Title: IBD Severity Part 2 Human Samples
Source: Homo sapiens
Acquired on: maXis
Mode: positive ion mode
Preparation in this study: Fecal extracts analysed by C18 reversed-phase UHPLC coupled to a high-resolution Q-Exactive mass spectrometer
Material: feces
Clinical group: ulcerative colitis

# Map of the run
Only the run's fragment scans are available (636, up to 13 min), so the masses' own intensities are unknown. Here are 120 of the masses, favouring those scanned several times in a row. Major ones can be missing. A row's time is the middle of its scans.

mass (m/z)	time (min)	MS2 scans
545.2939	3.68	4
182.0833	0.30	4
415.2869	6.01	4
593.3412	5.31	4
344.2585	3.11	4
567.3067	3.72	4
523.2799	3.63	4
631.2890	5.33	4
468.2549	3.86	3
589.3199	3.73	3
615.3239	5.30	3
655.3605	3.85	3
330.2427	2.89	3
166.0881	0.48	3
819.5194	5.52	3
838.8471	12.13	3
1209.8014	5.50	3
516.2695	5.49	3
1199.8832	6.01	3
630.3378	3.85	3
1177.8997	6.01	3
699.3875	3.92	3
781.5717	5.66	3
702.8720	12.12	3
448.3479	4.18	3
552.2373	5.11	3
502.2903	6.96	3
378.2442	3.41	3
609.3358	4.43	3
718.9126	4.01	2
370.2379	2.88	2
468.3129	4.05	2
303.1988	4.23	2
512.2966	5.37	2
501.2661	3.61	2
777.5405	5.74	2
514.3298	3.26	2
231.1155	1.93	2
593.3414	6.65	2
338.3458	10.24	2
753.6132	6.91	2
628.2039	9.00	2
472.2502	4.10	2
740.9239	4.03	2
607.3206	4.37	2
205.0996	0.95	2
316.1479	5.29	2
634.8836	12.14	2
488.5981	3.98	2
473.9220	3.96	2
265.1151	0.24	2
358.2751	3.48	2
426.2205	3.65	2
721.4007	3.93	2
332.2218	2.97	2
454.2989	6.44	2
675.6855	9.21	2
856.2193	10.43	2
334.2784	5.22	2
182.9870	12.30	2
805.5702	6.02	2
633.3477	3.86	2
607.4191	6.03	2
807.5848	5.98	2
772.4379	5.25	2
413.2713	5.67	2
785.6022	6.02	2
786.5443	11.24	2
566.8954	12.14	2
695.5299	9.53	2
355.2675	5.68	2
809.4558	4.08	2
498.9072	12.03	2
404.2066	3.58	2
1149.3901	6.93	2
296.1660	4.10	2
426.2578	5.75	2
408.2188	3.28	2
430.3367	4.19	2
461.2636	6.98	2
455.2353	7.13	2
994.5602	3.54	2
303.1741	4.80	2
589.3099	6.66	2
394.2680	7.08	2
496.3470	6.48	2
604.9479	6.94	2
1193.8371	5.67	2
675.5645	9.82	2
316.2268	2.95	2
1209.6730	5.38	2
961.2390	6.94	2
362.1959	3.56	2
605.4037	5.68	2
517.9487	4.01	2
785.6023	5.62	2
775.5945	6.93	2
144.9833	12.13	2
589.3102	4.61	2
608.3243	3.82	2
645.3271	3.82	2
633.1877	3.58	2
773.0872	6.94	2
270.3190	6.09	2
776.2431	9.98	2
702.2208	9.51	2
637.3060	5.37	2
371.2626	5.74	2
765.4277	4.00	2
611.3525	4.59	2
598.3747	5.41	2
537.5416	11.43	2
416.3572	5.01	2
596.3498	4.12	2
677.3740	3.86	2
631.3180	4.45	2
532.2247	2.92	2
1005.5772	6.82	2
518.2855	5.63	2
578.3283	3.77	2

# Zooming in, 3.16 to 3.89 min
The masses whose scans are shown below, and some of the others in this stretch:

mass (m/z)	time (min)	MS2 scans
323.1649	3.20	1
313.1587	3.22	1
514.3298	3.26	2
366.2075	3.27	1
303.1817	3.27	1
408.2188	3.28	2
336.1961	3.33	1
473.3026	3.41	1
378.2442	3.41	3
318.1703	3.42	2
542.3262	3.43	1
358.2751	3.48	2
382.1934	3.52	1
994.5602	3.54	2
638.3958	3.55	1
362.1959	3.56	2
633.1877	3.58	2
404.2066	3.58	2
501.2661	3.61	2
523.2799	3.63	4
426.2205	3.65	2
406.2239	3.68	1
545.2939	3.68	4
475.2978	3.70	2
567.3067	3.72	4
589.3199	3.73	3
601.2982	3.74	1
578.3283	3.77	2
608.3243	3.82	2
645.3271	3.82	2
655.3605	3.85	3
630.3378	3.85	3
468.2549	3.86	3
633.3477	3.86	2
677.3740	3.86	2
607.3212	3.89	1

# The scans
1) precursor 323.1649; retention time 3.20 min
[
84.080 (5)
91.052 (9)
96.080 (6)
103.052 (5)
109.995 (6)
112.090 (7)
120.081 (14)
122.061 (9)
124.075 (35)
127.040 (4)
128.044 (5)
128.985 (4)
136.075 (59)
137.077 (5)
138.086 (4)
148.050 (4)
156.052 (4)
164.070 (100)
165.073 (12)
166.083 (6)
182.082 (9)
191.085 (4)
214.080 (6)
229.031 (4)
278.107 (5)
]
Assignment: Ion formula probably C16H23N2O5+. This scan alone may not settle the call.
Assigned peaks: 84.080 C5H10N+ | 91.052 C7H7+ | 96.080 C6H10N+ | 120.081 C8H10N+ | 124.075 C7H10NO+ | 136.075 C8H10NO+ | 164.070 C9H10NO2+ | 191.085 C15H11+

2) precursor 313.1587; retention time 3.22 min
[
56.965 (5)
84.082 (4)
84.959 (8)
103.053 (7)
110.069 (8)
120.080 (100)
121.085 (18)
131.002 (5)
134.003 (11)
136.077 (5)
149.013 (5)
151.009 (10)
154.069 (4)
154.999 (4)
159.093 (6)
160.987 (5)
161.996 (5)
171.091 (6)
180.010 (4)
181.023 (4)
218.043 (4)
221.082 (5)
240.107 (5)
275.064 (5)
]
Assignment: [M+H]+ of C18H20N2O3; probably Phe-Phe, NC(Cc1ccccc1)C(=O)NC(Cc1ccccc1)C(=O)O or a near isomer. This scan alone may not settle the call.
Assigned peaks: 103.053 C8H7+ | 120.080 C8H10N+ | 159.093 C10H11N2+ | 171.091 C11H11N2+

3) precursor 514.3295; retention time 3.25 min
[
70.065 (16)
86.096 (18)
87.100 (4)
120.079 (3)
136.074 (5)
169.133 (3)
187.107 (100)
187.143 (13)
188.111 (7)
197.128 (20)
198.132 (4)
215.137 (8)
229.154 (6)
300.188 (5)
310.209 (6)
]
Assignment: Ion formula probably C24H44N5O7+.
Assigned peaks: 70.065 C4H8N+ | 86.096 C5H12N+ | 136.074 C8H10NO+ | 187.107 C8H15N2O3+ | 187.143 C9H19N2O2+ | 197.128 C10H17N2O2+ | 215.137 C10H19N2O3+ | 229.154 C11H21N2O3+

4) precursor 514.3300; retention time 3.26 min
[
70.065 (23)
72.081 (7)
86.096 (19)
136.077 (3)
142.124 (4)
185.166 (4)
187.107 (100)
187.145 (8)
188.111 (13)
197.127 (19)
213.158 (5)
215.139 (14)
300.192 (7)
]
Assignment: Ion formula probably C24H44N5O7+.
Assigned peaks: 70.065 C4H8N+ | 72.081 C4H10N+ | 86.096 C5H12N+ | 187.107 C8H15N2O3+ | 187.145 C14H19+ | 197.127 C10H17N2O2+ | 213.158 C11H21N2O2+ | 215.139 C10H19N2O3+ | 300.192 C14H26N3O4+

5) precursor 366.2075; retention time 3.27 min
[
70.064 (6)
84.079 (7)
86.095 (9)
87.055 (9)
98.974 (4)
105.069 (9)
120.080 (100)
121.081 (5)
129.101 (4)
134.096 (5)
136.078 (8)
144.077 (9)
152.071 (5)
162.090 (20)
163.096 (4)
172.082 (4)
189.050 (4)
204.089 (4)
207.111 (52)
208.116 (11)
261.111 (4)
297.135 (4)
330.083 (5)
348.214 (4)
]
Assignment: C18H28N3O5+; most likely C18H27N3O5 as [M+H]+. No structure assigned.
Structure candidates for C18H27N3O5 [M+H]+, most likely first: Ser-Phe-Leu, CC(C)CC(NC(=O)C(Cc1ccccc1)NC(=O)C(N)CO)C(=O)O (23%) | Ser-Phe-Ile, CCC(C)C(NC(=O)C(Cc1ccccc1)NC(=O)C(N)CO)C(=O)O (15%) | none of these (62%)
Assigned peaks: 70.064 C4H8N+ | 84.079 C5H10N+ | 86.095 C5H12N+ | 87.055 C3H7N2O+ | 105.069 C8H9+ | 120.080 C8H10N+ | 129.101 C6H13N2O+ | 134.096 C9H12N+ | 144.077 C5H10N3O2+ | 152.071 C8H10NO2+ | 162.090 C10H12NO+ | 207.111 C11H15N2O2+ | 261.111 C15H17O4+

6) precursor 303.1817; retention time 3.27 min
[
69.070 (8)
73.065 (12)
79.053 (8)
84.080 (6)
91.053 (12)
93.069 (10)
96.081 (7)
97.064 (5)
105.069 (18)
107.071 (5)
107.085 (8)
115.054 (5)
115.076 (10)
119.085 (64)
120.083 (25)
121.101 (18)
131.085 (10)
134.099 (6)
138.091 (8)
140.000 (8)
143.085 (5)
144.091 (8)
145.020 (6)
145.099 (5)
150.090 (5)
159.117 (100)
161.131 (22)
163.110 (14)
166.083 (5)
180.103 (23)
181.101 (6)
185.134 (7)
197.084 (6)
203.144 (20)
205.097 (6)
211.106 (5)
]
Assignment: Ion formula probably C15H27O6+.
Assigned peaks: 69.070 C5H9+ | 73.065 C4H9O+ | 79.053 C6H7+ | 91.053 C7H7+ | 93.069 C7H9+ | 97.064 C6H9O+ | 105.069 C8H9+ | 107.085 C8H11+ | 115.054 C9H7+ | 115.076 C6H11O2+ | 119.085 C9H11+ | 121.101 C9H13+ | 131.085 C10H11+ | 143.085 C11H11+ | 145.099 C11H13+ | 159.117 C12H15+ | 161.131 C12H17+ | 163.110 C11H15O+ | 203.144 C14H19O+

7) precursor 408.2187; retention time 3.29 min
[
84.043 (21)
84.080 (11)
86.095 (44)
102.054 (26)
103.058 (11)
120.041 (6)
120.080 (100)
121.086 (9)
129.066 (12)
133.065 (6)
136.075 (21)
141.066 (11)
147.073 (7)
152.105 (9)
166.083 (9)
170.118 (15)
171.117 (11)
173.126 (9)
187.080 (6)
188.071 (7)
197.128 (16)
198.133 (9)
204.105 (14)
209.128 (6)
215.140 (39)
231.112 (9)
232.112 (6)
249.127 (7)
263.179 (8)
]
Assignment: C20H30N3O6+; most likely C20H29N3O6 as [M+H]+. No structure assigned. This scan alone may not settle the call.
Structure candidates for C20H29N3O6 [M+H]+, most likely first: Glu-Phe-Leu, CC(C)CC(NC(=O)C(Cc1ccccc1)NC(=O)C(N)CCC(=O)O)C(=O)O (41%) | Glu-Phe-Ile, CCC(C)C(NC(=O)C(Cc1ccccc1)NC(=O)C(N)CCC(=O)O)C(=O)O (12%) | none of these (47%)
Assigned peaks: 84.043 C4H6NO+ | 84.080 C5H10N+ | 86.095 C5H12N+ | 102.054 C4H8NO2+ | 120.080 C8H10N+ | 129.066 C5H9N2O2+ | 133.065 C9H9O+ | 136.075 C8H10NO+ | 141.066 C6H9N2O2+ | 152.105 C9H14NO+ | 170.118 C9H16NO2+ | 171.117 C13H15+ | 173.126 C8H17N2O2+ | 188.071 C11H10NO2+ | 197.128 C10H17N2O2+ | 209.128 C11H17N2O2+ | 231.112 C13H15N2O2+ | 232.112 C17H14N+ | 249.127 C18H17O+

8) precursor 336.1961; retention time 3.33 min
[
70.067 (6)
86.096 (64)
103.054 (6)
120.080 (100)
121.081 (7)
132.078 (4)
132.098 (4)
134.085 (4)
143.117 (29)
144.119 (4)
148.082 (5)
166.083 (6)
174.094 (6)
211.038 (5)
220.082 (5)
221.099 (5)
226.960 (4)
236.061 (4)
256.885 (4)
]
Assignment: C17H26N3O4+; most likely C17H25N3O4 as [M+H]+. No structure assigned.
Assigned peaks: 86.096 C5H12N+ | 103.054 C8H7+ | 120.080 C8H10N+ | 143.117 C7H15N2O+ | 166.083 C4H12N3O4+

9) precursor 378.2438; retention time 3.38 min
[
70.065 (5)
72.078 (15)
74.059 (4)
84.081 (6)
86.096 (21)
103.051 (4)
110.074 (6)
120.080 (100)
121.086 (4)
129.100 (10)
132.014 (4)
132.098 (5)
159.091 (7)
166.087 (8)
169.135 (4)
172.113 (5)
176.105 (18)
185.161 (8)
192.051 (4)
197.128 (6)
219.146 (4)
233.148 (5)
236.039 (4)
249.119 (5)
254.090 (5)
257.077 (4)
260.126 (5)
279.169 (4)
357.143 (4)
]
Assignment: C20H32N3O4+; most likely C20H31N3O4 as [M+H]+. No structure assigned. This scan alone may not settle the call.
Structure candidates for C20H31N3O4 [M+H]+, most likely first: Val-Leu-Phe, CC(C)CC(NC(=O)C(N)C(C)C)C(=O)NC(Cc1ccccc1)C(=O)O (12%) | Val-Ile-Phe, CCC(C)C(NC(=O)C(N)C(C)C)C(=O)NC(Cc1ccccc1)C(=O)O (5%) | none of these (83%)
Assigned peaks: 70.065 C4H8N+ | 74.059 C3H8NO+ | 84.081 C5H10N+ | 86.096 C5H12N+ | 120.080 C8H10N+ | 129.100 C6H13N2O+ | 159.091 C10H11N2+ | 166.087 C9H12NO2+ | 169.135 C9H17N2O+ | 172.113 C12H14N+ | 176.105 C11H14NO+ | 197.128 C10H17N2O2+ | 233.148 C10H21N2O4+ | 260.126 C15H18NO3+

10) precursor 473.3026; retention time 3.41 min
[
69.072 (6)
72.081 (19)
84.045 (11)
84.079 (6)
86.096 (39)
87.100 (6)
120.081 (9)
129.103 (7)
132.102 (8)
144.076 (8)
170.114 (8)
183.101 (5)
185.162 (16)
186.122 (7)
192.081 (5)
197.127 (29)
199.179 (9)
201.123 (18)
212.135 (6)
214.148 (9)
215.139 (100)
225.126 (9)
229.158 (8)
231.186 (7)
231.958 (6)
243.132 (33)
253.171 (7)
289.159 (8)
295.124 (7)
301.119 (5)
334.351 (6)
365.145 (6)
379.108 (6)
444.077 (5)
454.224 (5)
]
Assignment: C22H41N4O7+; most likely C22H40N4O7 as [M+H]+. No structure assigned. This scan alone may not settle the call.
Assigned peaks: 72.081 C4H10N+ | 84.045 C4H6NO+ | 84.079 C5H10N+ | 86.096 C5H12N+ | 120.081 C8H10N+ | 129.103 C6H13N2O+ | 132.102 C6H14NO2+ | 144.076 C5H10N3O2+ | 183.101 C10H15O3+ | 185.162 C10H21N2O+ | 186.122 C8H16N3O2+ | 192.081 C14H10N+ | 197.127 C10H17N2O2+ | 199.179 C11H23N2O+ | 201.123 C9H17N2O3+ | 215.139 C10H19N2O3+ | 225.126 C16H17O+ | 229.158 C16H21O+ | 231.186 C15H23N2+ | 243.132 C11H19N2O4+ | 295.124 C9H19N4O7+

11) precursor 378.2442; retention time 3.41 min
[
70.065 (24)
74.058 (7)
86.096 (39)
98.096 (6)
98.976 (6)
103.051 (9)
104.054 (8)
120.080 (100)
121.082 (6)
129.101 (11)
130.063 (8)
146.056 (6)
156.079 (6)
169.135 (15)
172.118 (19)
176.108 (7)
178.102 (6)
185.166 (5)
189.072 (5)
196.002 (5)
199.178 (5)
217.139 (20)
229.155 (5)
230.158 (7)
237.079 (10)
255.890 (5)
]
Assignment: Ion formula probably C20H32N3O4+. This scan alone may not settle the call.
Structure candidates for C20H31N3O4 [M+H]+, most likely first: Val-Leu-Phe, CC(C)CC(NC(=O)C(N)C(C)C)C(=O)NC(Cc1ccccc1)C(=O)O (10%) | Val-Ile-Phe, CCC(C)C(NC(=O)C(N)C(C)C)C(=O)NC(Cc1ccccc1)C(=O)O (4%) | none of these (86%)
Assigned peaks: 70.065 C4H8N+ | 86.096 C5H12N+ | 98.096 C6H12N+ | 103.051 C3H7N2O2+ | 120.080 C8H10N+ | 129.101 C6H13N2O+ | 130.063 C9H8N+ | 146.056 C4H8N3O3+ | 156.079 C11H10N+ | 169.135 C9H17N2O+ | 176.108 C11H14NO+ | 185.166 C10H21N2O+ | 199.178 C11H23N2O+

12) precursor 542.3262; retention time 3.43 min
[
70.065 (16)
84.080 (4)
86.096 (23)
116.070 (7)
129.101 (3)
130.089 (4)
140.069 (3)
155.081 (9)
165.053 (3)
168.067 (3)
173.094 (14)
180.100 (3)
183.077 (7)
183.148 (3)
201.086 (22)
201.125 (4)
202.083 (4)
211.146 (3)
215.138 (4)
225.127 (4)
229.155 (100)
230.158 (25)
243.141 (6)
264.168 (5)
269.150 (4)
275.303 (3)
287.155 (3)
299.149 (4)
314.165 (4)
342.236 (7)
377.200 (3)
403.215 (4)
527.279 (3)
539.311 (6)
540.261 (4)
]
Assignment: Ion formula probably C25H44N5O8+. This scan alone may not settle the call.
Assigned peaks: 70.065 C4H8N+ | 86.096 C5H12N+ | 116.070 C5H10NO2+ | 155.081 C7H11N2O2+ | 173.094 C12H13O+ | 183.077 C8H11N2O3+ | 201.086 C8H13N2O4+ | 201.125 C14H17O+ | 215.138 C10H19N2O3+ | 229.155 C11H21N2O3+ | 243.141 C10H19N4O3+ | 314.165 C9H24N5O7+ | 403.215 C17H31N4O7+

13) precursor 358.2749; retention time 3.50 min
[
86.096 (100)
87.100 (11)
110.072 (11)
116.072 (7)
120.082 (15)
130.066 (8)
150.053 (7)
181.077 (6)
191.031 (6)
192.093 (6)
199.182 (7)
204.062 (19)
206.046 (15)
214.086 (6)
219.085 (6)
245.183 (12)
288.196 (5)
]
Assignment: Ion formula probably C18H36N3O4+. This scan alone may not settle the call.
Structure candidates for C18H35N3O4 [M+H]+, most likely first: Leu-leu-leu, CC(C)CC(N)C(=O)NC(CC(C)C)C(=O)NC(CC(C)C)C(=O)O (19%) | Ile-Ile-Ile, CCC(C)C(N)C(=O)NC(C(=O)NC(C(=O)O)C(C)CC)C(C)CC (15%) | Leu-Ile-Ile, CCC(C)C(NC(=O)C(NC(=O)C(N)CC(C)C)C(C)CC)C(=O)O (4%) | Leu-Leu-Ile, CCC(C)C(NC(=O)C(CC(C)C)NC(=O)C(N)CC(C)C)C(=O)O (3%) | Ile-Ile-Leu, CCC(C)C(N)C(=O)NC(C(=O)NC(CC(C)C)C(=O)O)C(C)CC (3%) | none of these (56%)
Assigned peaks: 86.096 C5H12N+ | 116.072 C5H10NO2+ | 120.082 C8H10N+ | 150.053 C8H8NO2+ | 199.182 C11H23N2O+ | 245.183 C12H25N2O3+

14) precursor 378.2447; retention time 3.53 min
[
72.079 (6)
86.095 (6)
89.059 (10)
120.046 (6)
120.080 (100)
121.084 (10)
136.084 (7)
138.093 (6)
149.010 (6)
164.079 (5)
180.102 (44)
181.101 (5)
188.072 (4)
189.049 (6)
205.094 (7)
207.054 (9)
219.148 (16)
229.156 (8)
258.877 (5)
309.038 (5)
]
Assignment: C20H32N3O4+; most likely C20H31N3O4 as [M+H]+. No structure assigned. This scan alone may not settle the call.
Structure candidates for C20H31N3O4 [M+H]+, most likely first: Val-Leu-Phe, CC(C)CC(NC(=O)C(N)C(C)C)C(=O)NC(Cc1ccccc1)C(=O)O (13%) | Val-Ile-Phe, CCC(C)C(NC(=O)C(N)C(C)C)C(=O)NC(Cc1ccccc1)C(=O)O (6%) | none of these (81%)
Assigned peaks: 72.079 C4H10N+ | 86.095 C5H12N+ | 120.080 C8H10N+ | 136.084 C7H10N3+ | 180.102 C10H14NO2+ | 181.101 C14H13+ | 188.072 C11H10NO2+ | 205.094 C11H13N2O2+ | 207.054 C13H7N2O+ | 219.148 C13H19N2O+ | 229.156 C16H21O+

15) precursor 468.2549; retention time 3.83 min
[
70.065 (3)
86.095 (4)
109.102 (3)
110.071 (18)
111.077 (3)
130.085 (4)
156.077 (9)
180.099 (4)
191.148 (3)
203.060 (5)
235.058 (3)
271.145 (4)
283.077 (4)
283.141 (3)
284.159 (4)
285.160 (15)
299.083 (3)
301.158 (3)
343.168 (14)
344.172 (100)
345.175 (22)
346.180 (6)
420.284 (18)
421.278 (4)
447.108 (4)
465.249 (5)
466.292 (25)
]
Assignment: Ion formula probably C26H34N3O5+. This scan alone may not settle the call.
Assigned peaks: 110.071 C5H8N3+ | 343.168 C24H23O2+

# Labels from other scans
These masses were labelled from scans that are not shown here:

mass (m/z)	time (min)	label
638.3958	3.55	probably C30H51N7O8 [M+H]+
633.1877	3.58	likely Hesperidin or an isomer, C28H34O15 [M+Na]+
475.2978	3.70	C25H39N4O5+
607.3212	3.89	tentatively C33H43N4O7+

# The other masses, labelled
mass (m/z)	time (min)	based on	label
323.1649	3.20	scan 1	tentatively C16H23N2O5+
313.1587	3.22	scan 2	likely Phe-Phe or an isomer, C18H20N2O3 [M+H]+
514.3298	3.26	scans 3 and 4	tentatively C24H44N5O7+
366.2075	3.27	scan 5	probably C18H27N3O5 [M+H]+
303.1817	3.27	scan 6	tentatively C15H27O6+
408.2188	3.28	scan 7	probably C20H29N3O6 [M+H]+
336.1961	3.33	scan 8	probably C17H25N3O4 [M+H]+
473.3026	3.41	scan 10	probably C22H40N4O7 [M+H]+
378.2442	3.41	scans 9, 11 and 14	probably C20H31N3O4 [M+H]+
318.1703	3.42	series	probably a PEG-type polymer or detergent, one of a series with steps of C2H4O
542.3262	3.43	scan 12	tentatively C25H44N5O8+
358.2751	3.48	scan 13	tentatively C18H36N3O4+
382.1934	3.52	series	probably a PEG-type polymer or detergent, one of a series with steps of C2H4O
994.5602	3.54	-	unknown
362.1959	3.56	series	probably a PEG-type polymer or detergent, one of a series with steps of C2H4O
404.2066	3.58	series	probably a PEG-type polymer or detergent, one of a series with steps of C2H4O
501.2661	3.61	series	probably a PEG-type polymer or detergent, one of a series with steps of C2H4O
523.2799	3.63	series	probably a PEG-type polymer or detergent, one of a series with steps of C2H4O
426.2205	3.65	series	probably a PEG-type polymer or detergent, one of a series with steps of C2H4O
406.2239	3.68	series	probably a PEG-type polymer or detergent, one of a series with steps of C2H4O
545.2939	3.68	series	probably a PEG-type polymer or detergent, one of a series with steps of C2H4O
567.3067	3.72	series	probably a PEG-type polymer or detergent, one of a series with steps of C2H4O
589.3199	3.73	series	probably a PEG-type polymer or detergent, one of a series with steps of C2H4O
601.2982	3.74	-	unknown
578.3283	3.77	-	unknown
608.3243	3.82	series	probably a PEG-type polymer or detergent, one of a series with steps of C2H4O
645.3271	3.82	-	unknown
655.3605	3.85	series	probably a PEG-type polymer or detergent, one of a series with steps of C2H4O
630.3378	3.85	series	probably a PEG-type polymer or detergent, one of a series with steps of C2H4O
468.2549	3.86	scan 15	tentatively C26H34N3O5+
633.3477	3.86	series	probably a PEG-type polymer or detergent, one of a series with steps of C2H4O
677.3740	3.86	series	probably a PEG-type polymer or detergent, one of a series with steps of C2H4O